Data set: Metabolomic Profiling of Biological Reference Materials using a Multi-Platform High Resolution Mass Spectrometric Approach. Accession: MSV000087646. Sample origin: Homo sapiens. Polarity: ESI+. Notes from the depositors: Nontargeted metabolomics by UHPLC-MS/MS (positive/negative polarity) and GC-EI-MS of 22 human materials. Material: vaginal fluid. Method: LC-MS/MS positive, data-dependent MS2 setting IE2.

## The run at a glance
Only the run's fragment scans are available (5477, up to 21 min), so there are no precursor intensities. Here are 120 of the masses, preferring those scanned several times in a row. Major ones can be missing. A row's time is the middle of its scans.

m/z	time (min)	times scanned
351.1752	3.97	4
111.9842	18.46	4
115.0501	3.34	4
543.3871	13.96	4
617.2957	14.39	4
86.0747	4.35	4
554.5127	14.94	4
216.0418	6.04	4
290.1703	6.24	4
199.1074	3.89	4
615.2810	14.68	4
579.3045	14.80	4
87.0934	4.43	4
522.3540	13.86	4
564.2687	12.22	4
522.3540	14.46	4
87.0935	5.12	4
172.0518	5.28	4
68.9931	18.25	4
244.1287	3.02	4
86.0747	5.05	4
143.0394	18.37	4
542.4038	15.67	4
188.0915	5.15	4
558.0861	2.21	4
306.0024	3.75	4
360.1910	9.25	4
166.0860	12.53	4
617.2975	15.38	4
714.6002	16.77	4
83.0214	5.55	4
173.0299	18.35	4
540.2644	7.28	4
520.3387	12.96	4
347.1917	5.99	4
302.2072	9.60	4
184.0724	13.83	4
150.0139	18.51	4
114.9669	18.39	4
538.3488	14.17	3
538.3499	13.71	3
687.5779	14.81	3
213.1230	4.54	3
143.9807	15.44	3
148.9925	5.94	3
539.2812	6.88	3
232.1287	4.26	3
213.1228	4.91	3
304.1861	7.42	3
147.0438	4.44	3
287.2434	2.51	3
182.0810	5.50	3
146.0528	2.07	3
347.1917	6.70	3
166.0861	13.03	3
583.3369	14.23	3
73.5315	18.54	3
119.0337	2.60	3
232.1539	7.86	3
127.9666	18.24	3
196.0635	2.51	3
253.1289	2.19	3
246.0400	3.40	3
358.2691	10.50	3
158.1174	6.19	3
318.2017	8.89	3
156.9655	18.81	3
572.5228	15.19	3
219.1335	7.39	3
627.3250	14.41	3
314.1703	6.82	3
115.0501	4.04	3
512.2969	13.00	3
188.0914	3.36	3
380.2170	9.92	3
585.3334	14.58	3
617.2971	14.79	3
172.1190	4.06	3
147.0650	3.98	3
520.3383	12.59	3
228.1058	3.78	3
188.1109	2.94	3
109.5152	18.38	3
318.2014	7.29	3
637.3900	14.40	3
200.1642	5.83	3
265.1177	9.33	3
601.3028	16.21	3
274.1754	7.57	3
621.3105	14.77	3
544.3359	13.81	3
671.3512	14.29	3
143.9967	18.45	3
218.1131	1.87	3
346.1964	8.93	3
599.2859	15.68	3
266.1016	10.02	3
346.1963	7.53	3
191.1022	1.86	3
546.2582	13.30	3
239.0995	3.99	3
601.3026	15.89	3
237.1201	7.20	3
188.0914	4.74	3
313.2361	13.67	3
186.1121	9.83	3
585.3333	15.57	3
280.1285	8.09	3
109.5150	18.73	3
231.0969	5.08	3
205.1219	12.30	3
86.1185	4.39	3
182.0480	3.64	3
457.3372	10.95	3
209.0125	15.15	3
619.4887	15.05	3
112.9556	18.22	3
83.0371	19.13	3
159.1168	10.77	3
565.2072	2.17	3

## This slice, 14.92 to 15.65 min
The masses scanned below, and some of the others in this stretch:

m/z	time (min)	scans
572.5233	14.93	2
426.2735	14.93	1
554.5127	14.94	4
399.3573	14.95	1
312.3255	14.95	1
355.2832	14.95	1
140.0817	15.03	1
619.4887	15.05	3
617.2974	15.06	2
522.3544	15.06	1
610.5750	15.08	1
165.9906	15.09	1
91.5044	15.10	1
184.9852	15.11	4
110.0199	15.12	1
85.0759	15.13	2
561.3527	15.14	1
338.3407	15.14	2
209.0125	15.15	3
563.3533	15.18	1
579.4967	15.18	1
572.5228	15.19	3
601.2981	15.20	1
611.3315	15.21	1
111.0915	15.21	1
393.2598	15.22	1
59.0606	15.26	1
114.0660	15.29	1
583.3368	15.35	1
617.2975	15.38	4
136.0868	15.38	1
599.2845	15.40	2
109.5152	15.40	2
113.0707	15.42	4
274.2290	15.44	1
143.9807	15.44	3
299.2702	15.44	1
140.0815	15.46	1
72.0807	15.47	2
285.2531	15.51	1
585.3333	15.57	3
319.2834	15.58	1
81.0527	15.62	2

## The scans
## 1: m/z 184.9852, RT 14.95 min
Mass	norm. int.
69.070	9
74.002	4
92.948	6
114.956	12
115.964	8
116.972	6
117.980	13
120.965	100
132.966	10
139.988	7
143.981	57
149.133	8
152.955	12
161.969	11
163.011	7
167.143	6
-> Likely inorganic or metal-containing ion. Estimated probability 0.80.

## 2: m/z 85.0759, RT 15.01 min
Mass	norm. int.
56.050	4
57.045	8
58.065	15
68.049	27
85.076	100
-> Likely formula C4H8N2 ([M+H]+, ion C4H9N2+). Estimated probability 0.70.
Candidates for C4H8N2 [M+H]+, with the chance of each:
  4-aminobutanenitrile, N#CCCCN (11%)
  2-methylpropane-1,3-diimine, CC(C=N)C=N (4%)
  something else (85%)
Peaks:
  56.050: C3H6N+ (loss of CH3N)
  57.045: C2H5N2+ (loss of C2H4)
  58.065: C3H8N+ (loss of HCN)
  68.049: C4H6N+ (loss of NH3)
  85.076: C4H9N2+ (precursor)

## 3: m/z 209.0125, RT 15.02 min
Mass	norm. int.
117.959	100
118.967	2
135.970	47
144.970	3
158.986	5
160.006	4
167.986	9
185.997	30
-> Likely inorganic or metal-containing ion. Estimated probability 0.80.

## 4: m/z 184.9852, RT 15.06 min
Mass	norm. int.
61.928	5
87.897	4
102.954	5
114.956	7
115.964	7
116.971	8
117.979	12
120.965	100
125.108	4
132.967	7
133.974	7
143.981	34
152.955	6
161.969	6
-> Likely inorganic or metal-containing ion. Estimated probability 0.80.

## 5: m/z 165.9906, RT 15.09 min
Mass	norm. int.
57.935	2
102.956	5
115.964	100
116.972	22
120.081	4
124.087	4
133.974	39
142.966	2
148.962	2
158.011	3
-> Likely inorganic or metal-containing ion. Estimated probability 0.80.

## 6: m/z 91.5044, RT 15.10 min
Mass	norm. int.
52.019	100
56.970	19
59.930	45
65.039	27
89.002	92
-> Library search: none. No confident formula.

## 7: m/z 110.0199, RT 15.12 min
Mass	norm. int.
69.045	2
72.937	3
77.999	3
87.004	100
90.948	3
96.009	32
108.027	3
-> Likely inorganic or metal-containing ion. Estimated probability 0.92.

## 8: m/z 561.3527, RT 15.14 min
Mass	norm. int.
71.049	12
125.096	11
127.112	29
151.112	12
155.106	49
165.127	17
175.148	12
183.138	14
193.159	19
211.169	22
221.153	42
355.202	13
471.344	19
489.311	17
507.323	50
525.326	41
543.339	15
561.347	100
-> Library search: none. Tentative formulas, best first: C31H49N2O7+ 0.86; C34H50NaO5+ 0.11. If right, neutral C31H48N2O7, [M+H]+. Assuming C31H49N2O7+: peaks explained: 507.323 C31H43N2O4+, 489.311 C31H41N2O3+, 355.202 C21H27N2O3+, 221.153 C14H21O2+, 211.169 C13H23O2+, 193.159 C13H21O+, 183.138 C11H19O2+, 175.148 C13H19+, 165.127 C11H17O+, 155.106 C9H15O2+, 151.112 C10H15O+, 127.112 C8H15O+, 125.096 C8H13O+, 71.049 C4H7O+. Losses from the precursor: 3 H2O to 507.323.

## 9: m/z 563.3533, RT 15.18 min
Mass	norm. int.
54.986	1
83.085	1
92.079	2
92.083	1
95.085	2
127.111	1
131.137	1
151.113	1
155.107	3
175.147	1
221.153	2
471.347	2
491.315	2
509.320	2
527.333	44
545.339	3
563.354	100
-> Tentative composition C30H52NaO8+. Estimated probability 0.83.
Peaks:
  95.085: C7H11+
  155.107: C9H15O2+
  221.153: C14H21O2+
  471.347: C30H47O4+
  563.354: C30H52NaO8+ (precursor)

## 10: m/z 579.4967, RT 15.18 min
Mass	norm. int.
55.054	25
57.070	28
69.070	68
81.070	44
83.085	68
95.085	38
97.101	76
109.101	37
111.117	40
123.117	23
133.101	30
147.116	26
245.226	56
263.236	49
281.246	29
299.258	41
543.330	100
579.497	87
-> Tentative composition C36H67O5+. Another ion of the same compound would help confirm this. Estimated probability 0.50.
Peaks:
  55.054: C4H7+
  57.070: C4H9+
  69.070: C5H9+
  81.070: C6H9+
  83.085: C6H11+
  95.085: C7H11+
  97.101: C7H13+
  109.101: C8H13+
  111.117: C8H15+
  123.117: C9H15+
  133.101: C10H13+
  147.116: C11H15+
  245.226: C18H29+
  263.236: C18H31O+
  281.246: C18H33O2+
  299.258: C18H35O3+
  579.497: C36H67O5+ (precursor)

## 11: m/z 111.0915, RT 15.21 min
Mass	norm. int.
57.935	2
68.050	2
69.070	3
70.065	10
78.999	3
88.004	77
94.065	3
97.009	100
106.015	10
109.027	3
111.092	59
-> Ion formula C6H11N2+; adduct and structure open. This scan alone may not settle the call. Much of the strong signal is not assigned to this ion.

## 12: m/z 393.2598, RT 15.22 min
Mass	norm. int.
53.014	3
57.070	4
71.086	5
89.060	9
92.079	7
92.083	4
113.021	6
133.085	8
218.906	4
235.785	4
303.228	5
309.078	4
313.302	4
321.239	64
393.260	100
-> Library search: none. No confident formula. Low-mass fragments fit 133.085 C6H13O3+, 89.060 C4H9O2+, 71.086 C5H11+, 57.070 C4H9+.

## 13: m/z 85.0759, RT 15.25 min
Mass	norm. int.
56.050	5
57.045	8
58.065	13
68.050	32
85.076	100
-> Likely formula C4H8N2 ([M+H]+, ion C4H9N2+). Estimated probability 0.70.
Candidates for C4H8N2 [M+H]+, with the chance of each:
  4-aminobutanenitrile, N#CCCCN (11%)
  2-methylpropane-1,3-diimine, CC(C=N)C=N (4%)
  something else (85%)
Peaks:
  56.050: C3H6N+ (loss of CH3N)
  57.045: C2H5N2+ (loss of C2H4)
  58.065: C3H8N+ (loss of HCN)
  68.050: C4H6N+ (loss of NH3)
  85.076: C4H9N2+ (precursor)

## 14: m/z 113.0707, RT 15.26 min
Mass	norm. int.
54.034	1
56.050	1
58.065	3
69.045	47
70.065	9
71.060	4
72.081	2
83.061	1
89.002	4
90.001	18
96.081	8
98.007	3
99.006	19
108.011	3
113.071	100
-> Likely formula C5H8N2O ([M+H]+, ion C5H9N2O+). Estimated probability 0.88.
Candidates for C5H8N2O [M+H]+, with the chance of each:
  OCCn1ccnc1 (45%)
  something else (55%)
Peaks:
  58.065: C3H8N+ (loss of C2HNO)
  69.045: C3H5N2+ (loss of C2H4O)
  70.065: C4H8N+ (loss of HNCO)
  71.060: C3H7N2+ (loss of C2H2O)
  113.071: C5H9N2O+ (precursor)

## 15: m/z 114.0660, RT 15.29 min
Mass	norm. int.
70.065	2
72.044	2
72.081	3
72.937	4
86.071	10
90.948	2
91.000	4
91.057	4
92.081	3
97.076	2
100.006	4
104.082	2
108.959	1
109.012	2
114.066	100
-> Likely formula C4H7N3O ([M+H]+, ion C4H8N3O+).

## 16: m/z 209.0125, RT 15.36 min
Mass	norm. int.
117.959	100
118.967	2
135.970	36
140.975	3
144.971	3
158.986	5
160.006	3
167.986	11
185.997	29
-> Likely inorganic or metal-containing ion. Estimated probability 0.80.

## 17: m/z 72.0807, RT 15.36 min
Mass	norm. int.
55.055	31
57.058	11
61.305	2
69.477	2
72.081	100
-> Likely formula C4H9N ([M+H]+, ion C4H10N+). Estimated probability 0.92.
Candidates, with the chance of each:
  Pyrrolidine, C1CCNC1 as [M+H]+ (38%)
  1-amino-2-methylpropan-2-ol, CC(C)(O)CN as [M+H-H2O]+ (5%)
  something else (57%)
Peaks:
  55.055: C4H7+ (loss of NH3)
  72.081: C4H10N+ (precursor)

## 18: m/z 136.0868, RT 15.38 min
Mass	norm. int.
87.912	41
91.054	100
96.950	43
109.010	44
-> Likely formula C7H9N3 ([M+H]+, ion C7H10N3+).

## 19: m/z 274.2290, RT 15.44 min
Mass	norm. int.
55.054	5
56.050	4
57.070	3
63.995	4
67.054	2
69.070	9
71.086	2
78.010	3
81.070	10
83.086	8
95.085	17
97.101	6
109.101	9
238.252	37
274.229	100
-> Tentative composition C16H33ClN+. Estimated probability 0.65.
Peaks:
  55.054: C4H7+
  56.050: C3H6N+
  57.070: C4H9+
  63.995: CH3ClN+
  67.054: C5H7+
  69.070: C5H9+
  71.086: C5H11+
  78.010: C2H5ClN+
  81.070: C6H9+
  83.086: C6H11+
  95.085: C7H11+
  97.101: C7H13+
  109.101: C8H13+
  238.252: C16H32N+ (loss of HCl)
  274.229: C16H33ClN+ (precursor)

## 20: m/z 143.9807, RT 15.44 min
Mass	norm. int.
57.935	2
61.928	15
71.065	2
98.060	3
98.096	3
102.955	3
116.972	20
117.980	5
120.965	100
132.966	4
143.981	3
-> Likely inorganic or metal-containing ion. Estimated probability 0.80.

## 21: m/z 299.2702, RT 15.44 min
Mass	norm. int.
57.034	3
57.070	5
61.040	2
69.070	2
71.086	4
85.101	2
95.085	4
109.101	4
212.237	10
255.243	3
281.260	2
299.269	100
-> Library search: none. No confident formula. Losses from the precursor: H2O to 281.260. Low-mass fragments fit 109.101 C8H13+, 95.085 C7H11+, 85.101 C6H13+, 71.086 C5H11+, 69.070 C5H9+, 57.070 C4H9+, 57.034 C3H5O+.

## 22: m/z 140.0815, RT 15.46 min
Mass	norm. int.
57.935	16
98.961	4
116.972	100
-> Likely formula C6H9N3O ([M+H]+, ion C6H10N3O+). Much of the strong signal is not assigned to this ion.

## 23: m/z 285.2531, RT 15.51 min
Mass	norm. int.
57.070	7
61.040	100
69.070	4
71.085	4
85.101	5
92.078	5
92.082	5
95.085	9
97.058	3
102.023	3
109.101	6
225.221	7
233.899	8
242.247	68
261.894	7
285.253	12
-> Likely N-carbamoylpentadecanamide, CCCCCCCCCCCCCCC(=O)NC(N)=O or a close isomer (C16H32N2O2, [M+H]+). Estimated probability 0.79.
Peaks:
  57.070: C4H9+
  71.085: C5H11+
  85.101: C6H13+
  95.085: C7H11+
  109.101: C8H13+
  225.221: C15H29O+ (loss of CH4N2O)
  242.247: C15H32NO+ (loss of HNCO)
  285.253: C16H33N2O2+ (precursor)

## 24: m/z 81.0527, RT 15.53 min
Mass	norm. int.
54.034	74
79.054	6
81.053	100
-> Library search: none. No confident formula.

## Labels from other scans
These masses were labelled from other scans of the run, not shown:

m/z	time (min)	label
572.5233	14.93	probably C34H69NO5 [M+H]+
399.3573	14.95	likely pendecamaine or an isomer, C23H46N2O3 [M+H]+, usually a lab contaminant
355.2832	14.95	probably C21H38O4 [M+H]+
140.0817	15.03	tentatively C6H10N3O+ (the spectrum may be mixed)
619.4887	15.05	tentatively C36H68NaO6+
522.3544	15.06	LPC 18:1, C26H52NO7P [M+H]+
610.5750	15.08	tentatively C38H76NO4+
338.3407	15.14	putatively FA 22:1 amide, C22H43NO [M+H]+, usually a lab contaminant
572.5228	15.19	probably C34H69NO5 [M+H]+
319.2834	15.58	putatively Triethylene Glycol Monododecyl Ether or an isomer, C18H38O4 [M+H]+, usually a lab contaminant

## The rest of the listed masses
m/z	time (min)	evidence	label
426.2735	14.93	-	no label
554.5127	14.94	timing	probably [M+H-H2O]+ of the molecule that gives 572.5233 (C34H69NO5)
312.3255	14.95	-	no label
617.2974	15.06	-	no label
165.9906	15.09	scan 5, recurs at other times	probably an inorganic or metal-containing ion (perhaps background, or a peak's tail)
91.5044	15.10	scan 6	no label
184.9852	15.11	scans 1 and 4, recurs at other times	probably an inorganic or metal-containing ion (perhaps background, or a peak's tail)
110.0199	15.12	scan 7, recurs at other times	probably an inorganic or metal-containing ion (perhaps background, or a peak's tail)
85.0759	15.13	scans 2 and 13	probably C4H8N2 [M+H]+
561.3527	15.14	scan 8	no label
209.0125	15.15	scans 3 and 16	probably an inorganic or metal-containing ion
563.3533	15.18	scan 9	tentatively C30H52NaO8+
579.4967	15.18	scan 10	tentatively C36H67O5+
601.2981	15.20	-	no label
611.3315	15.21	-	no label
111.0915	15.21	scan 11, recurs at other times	probably C6H11N2+ (the spectrum may be mixed) (perhaps background, or a peak's tail)
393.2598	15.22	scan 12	no label
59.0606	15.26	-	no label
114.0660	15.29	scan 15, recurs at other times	probably C4H7N3O [M+H]+ (perhaps background, or a peak's tail)
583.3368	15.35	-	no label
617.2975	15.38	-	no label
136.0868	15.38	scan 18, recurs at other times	probably C7H9N3 [M+H]+ (perhaps background, or a peak's tail)
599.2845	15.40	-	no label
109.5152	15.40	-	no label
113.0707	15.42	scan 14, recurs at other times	probably C5H8N2O [M+H]+ (perhaps background, or a peak's tail)
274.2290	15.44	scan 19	tentatively C16H33ClN+
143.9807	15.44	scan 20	probably an inorganic or metal-containing ion
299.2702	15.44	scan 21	no label
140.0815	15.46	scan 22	probably C6H9N3O [M+H]+ (the spectrum may be mixed)
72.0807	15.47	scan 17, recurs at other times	probably C4H9N [M+H]+ (perhaps background, or a peak's tail)
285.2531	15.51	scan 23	likely N-carbamoylpentadecanamide or an isomer, C16H32N2O2 [M+H]+
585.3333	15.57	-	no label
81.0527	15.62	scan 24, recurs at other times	no label (perhaps background, or a peak's tail)

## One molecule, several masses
- At 14.93 min, 2 masses probably come from one molecule, C34H69NO5: 572.5233 [M+H]+ and 554.5127 [M+H-H2O]+.